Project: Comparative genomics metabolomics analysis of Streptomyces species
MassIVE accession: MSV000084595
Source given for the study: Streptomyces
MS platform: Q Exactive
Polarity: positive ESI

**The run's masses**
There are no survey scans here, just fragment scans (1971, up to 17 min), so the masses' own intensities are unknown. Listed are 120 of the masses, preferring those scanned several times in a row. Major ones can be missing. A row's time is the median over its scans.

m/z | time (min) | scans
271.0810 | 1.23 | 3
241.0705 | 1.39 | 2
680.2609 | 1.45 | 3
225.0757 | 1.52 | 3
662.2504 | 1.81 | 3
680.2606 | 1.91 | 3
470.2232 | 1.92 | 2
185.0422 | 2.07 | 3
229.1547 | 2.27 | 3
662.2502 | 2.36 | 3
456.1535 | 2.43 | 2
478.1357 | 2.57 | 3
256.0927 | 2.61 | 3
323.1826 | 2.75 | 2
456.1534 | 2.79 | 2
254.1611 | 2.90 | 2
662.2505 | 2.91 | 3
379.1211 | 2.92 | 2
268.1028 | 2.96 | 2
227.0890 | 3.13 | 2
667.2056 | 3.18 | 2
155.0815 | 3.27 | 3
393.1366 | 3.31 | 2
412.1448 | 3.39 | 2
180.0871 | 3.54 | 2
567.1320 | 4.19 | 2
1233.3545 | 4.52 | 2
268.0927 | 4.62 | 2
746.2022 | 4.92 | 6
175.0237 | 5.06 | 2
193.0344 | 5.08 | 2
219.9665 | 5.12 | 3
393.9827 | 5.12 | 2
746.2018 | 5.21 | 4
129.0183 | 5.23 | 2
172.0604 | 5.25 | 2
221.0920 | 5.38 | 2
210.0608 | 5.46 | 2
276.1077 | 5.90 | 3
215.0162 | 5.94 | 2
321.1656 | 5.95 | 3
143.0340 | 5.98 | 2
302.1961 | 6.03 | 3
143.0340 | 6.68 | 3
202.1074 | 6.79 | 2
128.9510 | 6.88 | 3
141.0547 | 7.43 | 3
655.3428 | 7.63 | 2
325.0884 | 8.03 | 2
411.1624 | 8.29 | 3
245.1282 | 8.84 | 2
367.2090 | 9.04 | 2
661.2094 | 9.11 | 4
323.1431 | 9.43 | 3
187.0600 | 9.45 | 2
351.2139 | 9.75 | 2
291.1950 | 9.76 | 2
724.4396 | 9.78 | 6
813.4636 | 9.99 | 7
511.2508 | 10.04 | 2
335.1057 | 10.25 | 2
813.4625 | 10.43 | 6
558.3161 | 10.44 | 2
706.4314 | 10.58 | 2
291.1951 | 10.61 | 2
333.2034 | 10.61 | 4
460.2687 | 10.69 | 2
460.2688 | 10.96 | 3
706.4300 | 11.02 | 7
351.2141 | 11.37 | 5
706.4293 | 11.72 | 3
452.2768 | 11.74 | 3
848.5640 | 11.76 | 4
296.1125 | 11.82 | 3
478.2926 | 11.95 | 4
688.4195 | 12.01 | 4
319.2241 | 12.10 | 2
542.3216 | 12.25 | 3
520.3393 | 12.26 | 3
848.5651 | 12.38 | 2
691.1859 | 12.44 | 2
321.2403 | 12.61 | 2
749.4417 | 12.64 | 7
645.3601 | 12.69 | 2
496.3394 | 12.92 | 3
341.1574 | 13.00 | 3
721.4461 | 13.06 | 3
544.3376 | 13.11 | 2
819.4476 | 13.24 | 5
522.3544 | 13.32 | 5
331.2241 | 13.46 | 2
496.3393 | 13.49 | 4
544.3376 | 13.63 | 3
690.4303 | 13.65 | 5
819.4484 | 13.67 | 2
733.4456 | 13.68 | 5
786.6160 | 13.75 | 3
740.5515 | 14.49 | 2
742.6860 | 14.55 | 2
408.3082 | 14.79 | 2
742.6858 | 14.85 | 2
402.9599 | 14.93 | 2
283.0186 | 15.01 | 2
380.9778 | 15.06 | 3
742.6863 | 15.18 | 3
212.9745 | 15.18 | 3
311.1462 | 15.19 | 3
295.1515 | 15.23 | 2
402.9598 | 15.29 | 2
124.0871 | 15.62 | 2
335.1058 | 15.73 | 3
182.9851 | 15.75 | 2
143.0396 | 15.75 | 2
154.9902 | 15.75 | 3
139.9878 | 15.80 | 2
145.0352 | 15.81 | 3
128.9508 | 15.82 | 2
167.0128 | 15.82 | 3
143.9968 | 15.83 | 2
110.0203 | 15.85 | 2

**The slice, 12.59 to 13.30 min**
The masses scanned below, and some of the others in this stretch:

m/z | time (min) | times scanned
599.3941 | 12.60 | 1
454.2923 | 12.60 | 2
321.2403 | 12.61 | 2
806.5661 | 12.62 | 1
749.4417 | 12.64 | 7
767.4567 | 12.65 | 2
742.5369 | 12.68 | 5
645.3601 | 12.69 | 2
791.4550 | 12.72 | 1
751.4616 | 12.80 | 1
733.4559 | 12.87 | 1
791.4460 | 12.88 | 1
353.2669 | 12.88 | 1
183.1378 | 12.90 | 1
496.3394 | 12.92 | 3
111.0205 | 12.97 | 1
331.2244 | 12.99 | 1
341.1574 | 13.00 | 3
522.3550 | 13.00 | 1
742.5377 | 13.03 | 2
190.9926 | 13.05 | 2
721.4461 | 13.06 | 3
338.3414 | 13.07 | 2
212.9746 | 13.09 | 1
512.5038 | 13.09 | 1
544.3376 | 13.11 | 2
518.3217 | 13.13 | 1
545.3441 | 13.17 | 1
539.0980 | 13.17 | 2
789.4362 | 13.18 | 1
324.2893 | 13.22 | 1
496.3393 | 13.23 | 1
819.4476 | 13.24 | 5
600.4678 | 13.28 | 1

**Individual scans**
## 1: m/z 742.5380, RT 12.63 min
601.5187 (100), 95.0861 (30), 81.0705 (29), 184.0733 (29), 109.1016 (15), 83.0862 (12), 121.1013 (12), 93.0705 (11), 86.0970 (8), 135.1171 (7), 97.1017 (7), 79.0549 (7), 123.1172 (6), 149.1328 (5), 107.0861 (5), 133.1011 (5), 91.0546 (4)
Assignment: Ion formula C41H77NO8P+; adduct and structure open. Likely class: Glycerophospholipids.
Fragment ions:
  184.0733 C5H15NO4P+
  149.1328 C11H17+
  135.1171 C10H15+
  133.1011 C10H13+
  123.1172 C9H15+
  121.1013 C9H13+
  109.1016 C8H13+
  107.0861 C8H11+
  97.1017 C7H13+
  95.0861 C7H11+
  93.0705 C7H9+
  91.0546 C7H7+
  86.0970 C5H12N+
  83.0862 C6H11+
  81.0705 C6H9+
  79.0549 C6H7+

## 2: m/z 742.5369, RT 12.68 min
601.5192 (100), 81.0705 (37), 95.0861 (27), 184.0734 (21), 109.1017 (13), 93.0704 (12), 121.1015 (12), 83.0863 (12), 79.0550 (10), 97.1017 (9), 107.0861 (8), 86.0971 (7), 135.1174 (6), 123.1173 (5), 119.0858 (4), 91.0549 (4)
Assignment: Ion formula C41H77NO8P+; adduct and structure open. Likely class: Glycerophospholipids.
Fragment ions:
  601.5192 C39H69O4+
  184.0734 C5H15NO4P+
  135.1174 C10H15+
  123.1173 C9H15+
  121.1015 C9H13+
  119.0858 C9H11+
  109.1017 C8H13+
  107.0861 C8H11+
  97.1017 C7H13+
  95.0861 C7H11+
  93.0704 C7H9+
  91.0549 C7H7+
  86.0971 C5H12N+
  83.0863 C6H11+
  81.0705 C6H9+
  79.0550 C6H7+

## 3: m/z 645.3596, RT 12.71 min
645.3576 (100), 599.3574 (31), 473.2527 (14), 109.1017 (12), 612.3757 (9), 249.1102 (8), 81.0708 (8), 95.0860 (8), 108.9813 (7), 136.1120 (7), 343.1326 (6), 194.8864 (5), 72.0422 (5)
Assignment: Neutral losses: CH2O2 to 599.3574. By mass alone: 136.1120 C9H14N+, 109.1017 C8H13+, 95.0860 C7H11+. No formula scored well. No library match.

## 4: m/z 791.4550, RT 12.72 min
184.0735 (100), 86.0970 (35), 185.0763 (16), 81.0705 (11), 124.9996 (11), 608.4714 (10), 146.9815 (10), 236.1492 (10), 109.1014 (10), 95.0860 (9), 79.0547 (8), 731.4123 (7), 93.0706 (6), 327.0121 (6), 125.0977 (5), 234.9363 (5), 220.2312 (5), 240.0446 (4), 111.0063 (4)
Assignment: By mass alone: 109.1014 C8H13+, 95.0860 C7H11+, 93.0706 C7H9+, 86.0970 C5H12N+, 81.0705 C6H9+, 79.0547 C6H7+. No formula scored well. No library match.

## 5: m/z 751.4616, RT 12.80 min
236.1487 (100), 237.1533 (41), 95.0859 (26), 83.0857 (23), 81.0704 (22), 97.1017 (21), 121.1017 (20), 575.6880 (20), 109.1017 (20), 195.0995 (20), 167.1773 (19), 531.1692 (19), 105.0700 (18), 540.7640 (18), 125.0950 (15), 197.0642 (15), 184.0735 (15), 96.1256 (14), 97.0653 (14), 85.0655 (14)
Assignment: By mass alone: 121.1017 C9H13+, 109.1017 C8H13+, 105.0700 C8H9+, 97.1017 C7H13+, 97.0653 C6H9O+, 95.0859 C7H11+, 85.0655 C5H9O+, 83.0857 C6H11+, 81.0704 C6H9+. No formula scored well. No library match.

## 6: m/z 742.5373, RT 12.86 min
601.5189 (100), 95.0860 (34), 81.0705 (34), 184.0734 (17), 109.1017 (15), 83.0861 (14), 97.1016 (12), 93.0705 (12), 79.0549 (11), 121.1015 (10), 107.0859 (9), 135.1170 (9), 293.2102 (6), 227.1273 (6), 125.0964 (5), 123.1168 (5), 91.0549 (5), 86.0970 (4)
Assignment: Ion formula C41H77NO8P+; adduct and structure open. Likely class: Glycerophospholipids.
Fragment ions:
  184.0734 C5H15NO4P+
  135.1170 C10H15+
  125.0964 C8H13O+
  123.1168 C9H15+
  121.1015 C9H13+
  109.1017 C8H13+
  107.0859 C8H11+
  97.1016 C7H13+
  95.0860 C7H11+
  93.0705 C7H9+
  91.0549 C7H7+
  86.0970 C5H12N+
  83.0861 C6H11+
  81.0705 C6H9+
  79.0549 C6H7+

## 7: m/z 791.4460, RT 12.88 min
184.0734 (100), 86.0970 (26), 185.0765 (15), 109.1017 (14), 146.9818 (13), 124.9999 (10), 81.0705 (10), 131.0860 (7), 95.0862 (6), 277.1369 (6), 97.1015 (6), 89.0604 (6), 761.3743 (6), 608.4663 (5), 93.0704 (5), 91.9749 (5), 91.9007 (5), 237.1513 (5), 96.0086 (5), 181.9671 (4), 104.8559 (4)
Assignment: By mass alone: 131.0860 C10H11+, 109.1017 C8H13+, 97.1015 C7H13+, 95.0862 C7H11+, 93.0704 C7H9+, 89.0604 C4H9O2+, 86.0970 C5H12N+, 81.0705 C6H9+. No formula scored well. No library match.

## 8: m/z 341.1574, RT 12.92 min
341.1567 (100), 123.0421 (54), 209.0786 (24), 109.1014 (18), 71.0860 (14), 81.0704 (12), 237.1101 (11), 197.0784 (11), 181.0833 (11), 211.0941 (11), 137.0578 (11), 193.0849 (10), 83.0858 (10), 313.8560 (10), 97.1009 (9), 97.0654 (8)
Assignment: Likely formula C15H26O7 ([M+Na]+, ion C15H26NaO7+). A better scan would help confirm this.
Fragment ions:
  341.1567 C15H26NaO7+ precursor
  237.1101 C11H18NaO4+
  211.0941 C9H16NaO4+
  209.0786 C9H14NaO4+
  197.0784 C8H14NaO4+
  193.0849 C9H14NaO3+
  181.0833 C8H14NaO3+
  137.0578 C6H10NaO2+
  123.0421 C5H8NaO2+
  109.1014 C8H13+
  97.1009 C7H13+
  97.0654 C6H9O+
  83.0858 C6H11+
  81.0704 C6H9+
  71.0860 C5H11+

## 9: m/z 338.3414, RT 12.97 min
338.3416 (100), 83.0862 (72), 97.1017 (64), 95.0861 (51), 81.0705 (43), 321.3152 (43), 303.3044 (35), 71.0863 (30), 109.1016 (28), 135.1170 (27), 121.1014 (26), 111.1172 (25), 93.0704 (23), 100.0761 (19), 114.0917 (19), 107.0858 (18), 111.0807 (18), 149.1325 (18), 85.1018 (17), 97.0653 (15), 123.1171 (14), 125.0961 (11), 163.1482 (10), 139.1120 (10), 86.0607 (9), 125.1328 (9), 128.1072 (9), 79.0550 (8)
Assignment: Likely formula C22H43NO ([M+H]+, ion C22H44NO+). Likely class: Fatty Acyls.
Fragment ions:
  338.3416 C22H44NO+ precursor
  321.3152 C22H41O+ (NH3 lost)
  163.1482 C12H19+
  149.1325 C11H17+
  139.1120 C9H15O+
  135.1170 C10H15+
  128.1072 C7H14NO+
  125.1328 C9H17+
  125.0961 C8H13O+
  123.1171 C9H15+
  121.1014 C9H13+
  114.0917 C6H12NO+
  111.1172 C8H15+
  111.0807 C7H11O+
  109.1016 C8H13+
  107.0858 C8H11+
  100.0761 C5H10NO+
  97.1017 C7H13+
  97.0653 C6H9O+
  95.0861 C7H11+
  93.0704 C7H9+
  86.0607 C4H8NO+
  85.1018 C6H13+
  83.0862 C6H11+
  81.0705 C6H9+
  79.0550 C6H7+
  71.0863 C5H11+

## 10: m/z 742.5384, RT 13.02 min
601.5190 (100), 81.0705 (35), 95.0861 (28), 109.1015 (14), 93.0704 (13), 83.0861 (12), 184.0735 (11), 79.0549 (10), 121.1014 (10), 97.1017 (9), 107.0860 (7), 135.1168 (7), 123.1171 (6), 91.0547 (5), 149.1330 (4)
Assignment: Ion formula C41H77NO8P+; adduct and structure open. Likely class: Glycerophospholipids.
Fragment ions:
  601.5190 C39H69O4+
  184.0735 C5H15NO4P+
  149.1330 C11H17+
  135.1168 C10H15+
  123.1171 C9H15+
  121.1014 C9H13+
  109.1015 C8H13+
  107.0860 C8H11+
  97.1017 C7H13+
  95.0861 C7H11+
  93.0704 C7H9+
  91.0547 C7H7+
  83.0861 C6H11+
  81.0705 C6H9+
  79.0549 C6H7+

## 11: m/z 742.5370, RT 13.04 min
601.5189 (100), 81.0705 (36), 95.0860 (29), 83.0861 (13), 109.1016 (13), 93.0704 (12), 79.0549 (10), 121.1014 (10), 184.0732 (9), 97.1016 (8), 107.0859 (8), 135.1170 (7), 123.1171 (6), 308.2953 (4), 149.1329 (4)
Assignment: Ion formula C41H77NO8P+; adduct and structure open. Likely class: Glycerophospholipids.
Fragment ions:
  308.2953 C20H38NO+
  184.0732 C5H15NO4P+
  149.1329 C11H17+
  135.1170 C10H15+
  123.1171 C9H15+
  121.1014 C9H13+
  109.1016 C8H13+
  107.0859 C8H11+
  97.1016 C7H13+
  95.0860 C7H11+
  93.0704 C7H9+
  83.0861 C6H11+
  81.0705 C6H9+
  79.0549 C6H7+

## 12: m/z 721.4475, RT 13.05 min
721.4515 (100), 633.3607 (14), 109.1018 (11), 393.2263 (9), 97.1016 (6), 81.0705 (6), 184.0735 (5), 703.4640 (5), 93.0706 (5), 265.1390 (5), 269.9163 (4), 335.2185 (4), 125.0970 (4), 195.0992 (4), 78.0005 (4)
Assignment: By mass alone: 109.1018 C8H13+, 97.1016 C7H13+, 93.0706 C7H9+, 81.0705 C6H9+. No formula scored well. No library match.

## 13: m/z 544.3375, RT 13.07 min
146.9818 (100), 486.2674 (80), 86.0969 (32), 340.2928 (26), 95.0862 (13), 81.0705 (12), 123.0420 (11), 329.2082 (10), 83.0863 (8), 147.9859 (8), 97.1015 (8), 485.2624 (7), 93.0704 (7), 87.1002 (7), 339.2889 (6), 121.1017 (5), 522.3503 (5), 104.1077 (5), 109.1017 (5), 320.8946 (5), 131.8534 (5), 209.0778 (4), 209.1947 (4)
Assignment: Probably LPC 18:1, C26H52NO7P, as [M+Na]+.
Fragment ions:
  339.2889 C19H40NaO3+
  146.9818 C2H5NaO4P+
  123.0420 C5H8NaO2+
  121.1017 C9H13+
  109.1017 C8H13+
  104.1077 C5H14NO+
  97.1015 C7H13+
  95.0862 C7H11+
  93.0704 C7H9+
  86.0969 C5H12N+
  83.0863 C6H11+
  81.0705 C6H9+

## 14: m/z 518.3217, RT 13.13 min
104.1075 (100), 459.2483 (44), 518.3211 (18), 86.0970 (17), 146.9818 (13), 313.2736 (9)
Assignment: [M+Na]+ of LPC 16:0, C24H50NO7P; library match, given at the level the spectrum supports. Belongs to lysophosphatidylcholine.
Fragment ions:
  518.3211 C24H50NNaO7P+ precursor
  459.2483 C21H41NaO7P+ (C3H9N lost)
  146.9818 C2H5NaO4P+
  104.1075 C5H14NO+
  86.0970 C5H12N+

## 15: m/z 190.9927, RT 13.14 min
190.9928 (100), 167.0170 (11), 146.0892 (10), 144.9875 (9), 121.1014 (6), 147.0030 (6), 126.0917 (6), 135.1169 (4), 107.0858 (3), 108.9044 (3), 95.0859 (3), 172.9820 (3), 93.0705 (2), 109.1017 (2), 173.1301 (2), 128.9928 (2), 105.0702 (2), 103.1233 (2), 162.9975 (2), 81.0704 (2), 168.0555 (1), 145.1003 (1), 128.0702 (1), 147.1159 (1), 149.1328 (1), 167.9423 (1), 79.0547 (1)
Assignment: Neutral losses: H2O to 172.9820, CO to 162.9975, CO2 to 147.0030, CH2O2 to 144.9875. No formula scored well. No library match.

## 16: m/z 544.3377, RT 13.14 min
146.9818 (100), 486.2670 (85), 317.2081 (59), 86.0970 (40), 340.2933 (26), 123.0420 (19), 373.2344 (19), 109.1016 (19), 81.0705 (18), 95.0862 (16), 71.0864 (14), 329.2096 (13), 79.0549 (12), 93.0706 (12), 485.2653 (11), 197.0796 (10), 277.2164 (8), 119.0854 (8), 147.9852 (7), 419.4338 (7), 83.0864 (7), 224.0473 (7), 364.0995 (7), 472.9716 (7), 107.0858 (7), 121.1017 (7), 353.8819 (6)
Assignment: Ion formula probably C26H52NNaO7P+. Likely class: Glycerophospholipids.
Fragment ions:
  485.2653 C23H43NaO7P+ (C3H9N lost)
  329.2096 C14H34O6P+
  277.2164 C18H29O2+
  197.0796 C8H14NaO4+
  146.9818 C2H5NaO4P+
  123.0420 C5H8NaO2+
  121.1017 C9H13+
  119.0854 C9H11+
  109.1016 C8H13+
  107.0858 C8H11+
  95.0862 C7H11+
  93.0706 C7H9+
  86.0970 C5H12N+
  83.0864 C6H11+
  81.0705 C6H9+
  79.0549 C6H7+
  71.0864 C5H11+

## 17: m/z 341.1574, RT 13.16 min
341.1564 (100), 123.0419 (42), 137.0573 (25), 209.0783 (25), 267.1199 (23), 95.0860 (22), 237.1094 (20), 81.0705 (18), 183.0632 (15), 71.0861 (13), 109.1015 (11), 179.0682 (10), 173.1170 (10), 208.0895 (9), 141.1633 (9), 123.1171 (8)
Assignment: Likely formula C15H26O7 ([M+Na]+, ion C15H26NaO7+). A better scan would help confirm this.
Fragment ions:
  341.1564 C15H26NaO7+ precursor
  209.0783 C9H14NaO4+
  183.0632 C7H12NaO4+
  179.0682 C8H12NaO3+
  173.1170 C9H17O3+
  141.1633 C10H21+
  137.0573 C6H10NaO2+
  123.1171 C9H15+
  123.0419 C5H8NaO2+
  109.1015 C8H13+
  95.0860 C7H11+
  81.0705 C6H9+
  71.0861 C5H11+

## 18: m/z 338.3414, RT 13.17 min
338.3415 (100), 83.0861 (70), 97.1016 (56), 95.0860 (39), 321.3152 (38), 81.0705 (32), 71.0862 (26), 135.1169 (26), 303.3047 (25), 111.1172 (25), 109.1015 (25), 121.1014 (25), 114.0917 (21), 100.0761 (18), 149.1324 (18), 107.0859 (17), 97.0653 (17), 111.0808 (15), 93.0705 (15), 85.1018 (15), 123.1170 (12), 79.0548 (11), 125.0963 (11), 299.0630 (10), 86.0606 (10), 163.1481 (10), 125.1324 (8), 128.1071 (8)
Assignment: Likely formula C22H43NO ([M+H]+, ion C22H44NO+). Likely class: Fatty Acyls.
Fragment ions:
  338.3415 C22H44NO+ precursor
  321.3152 C22H41O+ (NH3 lost)
  303.3047 C22H39+ (H2O + NH3 lost)
  163.1481 C12H19+
  149.1324 C11H17+
  135.1169 C10H15+
  128.1071 C7H14NO+
  125.1324 C9H17+
  125.0963 C8H13O+
  123.1170 C9H15+
  121.1014 C9H13+
  114.0917 C6H12NO+
  111.1172 C8H15+
  111.0808 C7H11O+
  109.1015 C8H13+
  107.0859 C8H11+
  100.0761 C5H10NO+
  97.1016 C7H13+
  97.0653 C6H9O+
  95.0860 C7H11+
  93.0705 C7H9+
  86.0606 C4H8NO+
  85.1018 C6H13+
  83.0861 C6H11+
  81.0705 C6H9+
  79.0548 C6H7+
  71.0862 C5H11+

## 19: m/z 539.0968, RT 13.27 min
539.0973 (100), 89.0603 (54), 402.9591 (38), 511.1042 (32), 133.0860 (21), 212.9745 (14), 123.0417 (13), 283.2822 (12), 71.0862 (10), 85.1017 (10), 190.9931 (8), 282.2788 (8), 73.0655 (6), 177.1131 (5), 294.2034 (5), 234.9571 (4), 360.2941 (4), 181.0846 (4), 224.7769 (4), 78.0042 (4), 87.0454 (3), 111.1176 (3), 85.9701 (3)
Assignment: Ion formula probably C30H19O10+.

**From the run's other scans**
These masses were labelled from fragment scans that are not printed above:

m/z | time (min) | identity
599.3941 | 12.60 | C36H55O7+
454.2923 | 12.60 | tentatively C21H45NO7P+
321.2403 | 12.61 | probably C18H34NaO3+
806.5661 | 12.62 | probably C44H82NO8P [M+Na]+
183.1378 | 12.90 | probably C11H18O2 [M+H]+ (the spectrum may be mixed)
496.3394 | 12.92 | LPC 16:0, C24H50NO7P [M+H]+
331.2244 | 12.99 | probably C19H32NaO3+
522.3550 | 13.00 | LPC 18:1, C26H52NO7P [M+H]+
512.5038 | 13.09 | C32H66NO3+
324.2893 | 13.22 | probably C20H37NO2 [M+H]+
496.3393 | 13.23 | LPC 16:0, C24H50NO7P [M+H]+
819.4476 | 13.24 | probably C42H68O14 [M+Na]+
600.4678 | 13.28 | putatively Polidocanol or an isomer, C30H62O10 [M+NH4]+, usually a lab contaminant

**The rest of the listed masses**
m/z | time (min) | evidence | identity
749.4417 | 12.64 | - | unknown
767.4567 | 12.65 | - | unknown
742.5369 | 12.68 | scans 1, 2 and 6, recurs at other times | C41H77NO8P+ (perhaps background, or a peak's tail)
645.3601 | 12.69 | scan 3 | unknown
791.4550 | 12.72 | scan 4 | unknown
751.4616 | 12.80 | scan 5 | unknown
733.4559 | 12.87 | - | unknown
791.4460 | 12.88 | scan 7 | unknown
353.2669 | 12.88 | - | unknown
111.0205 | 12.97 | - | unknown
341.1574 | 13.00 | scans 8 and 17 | probably C15H26O7 [M+Na]+
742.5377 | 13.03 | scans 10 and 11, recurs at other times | C41H77NO8P+ (perhaps background, or a peak's tail)
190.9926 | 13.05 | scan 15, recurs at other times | unknown (perhaps background, or a peak's tail)
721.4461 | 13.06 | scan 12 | unknown
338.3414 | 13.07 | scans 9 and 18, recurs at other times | probably C22H43NO [M+H]+ (perhaps background, or a peak's tail)
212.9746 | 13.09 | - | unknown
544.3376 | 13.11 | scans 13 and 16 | likely LPC 18:1, C26H52NO7P [M+Na]+
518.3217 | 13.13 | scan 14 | putatively LPC 16:0, C24H50NO7P [M+Na]+
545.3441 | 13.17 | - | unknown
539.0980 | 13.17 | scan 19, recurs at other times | tentatively C30H19O10+ (perhaps background, or a peak's tail)
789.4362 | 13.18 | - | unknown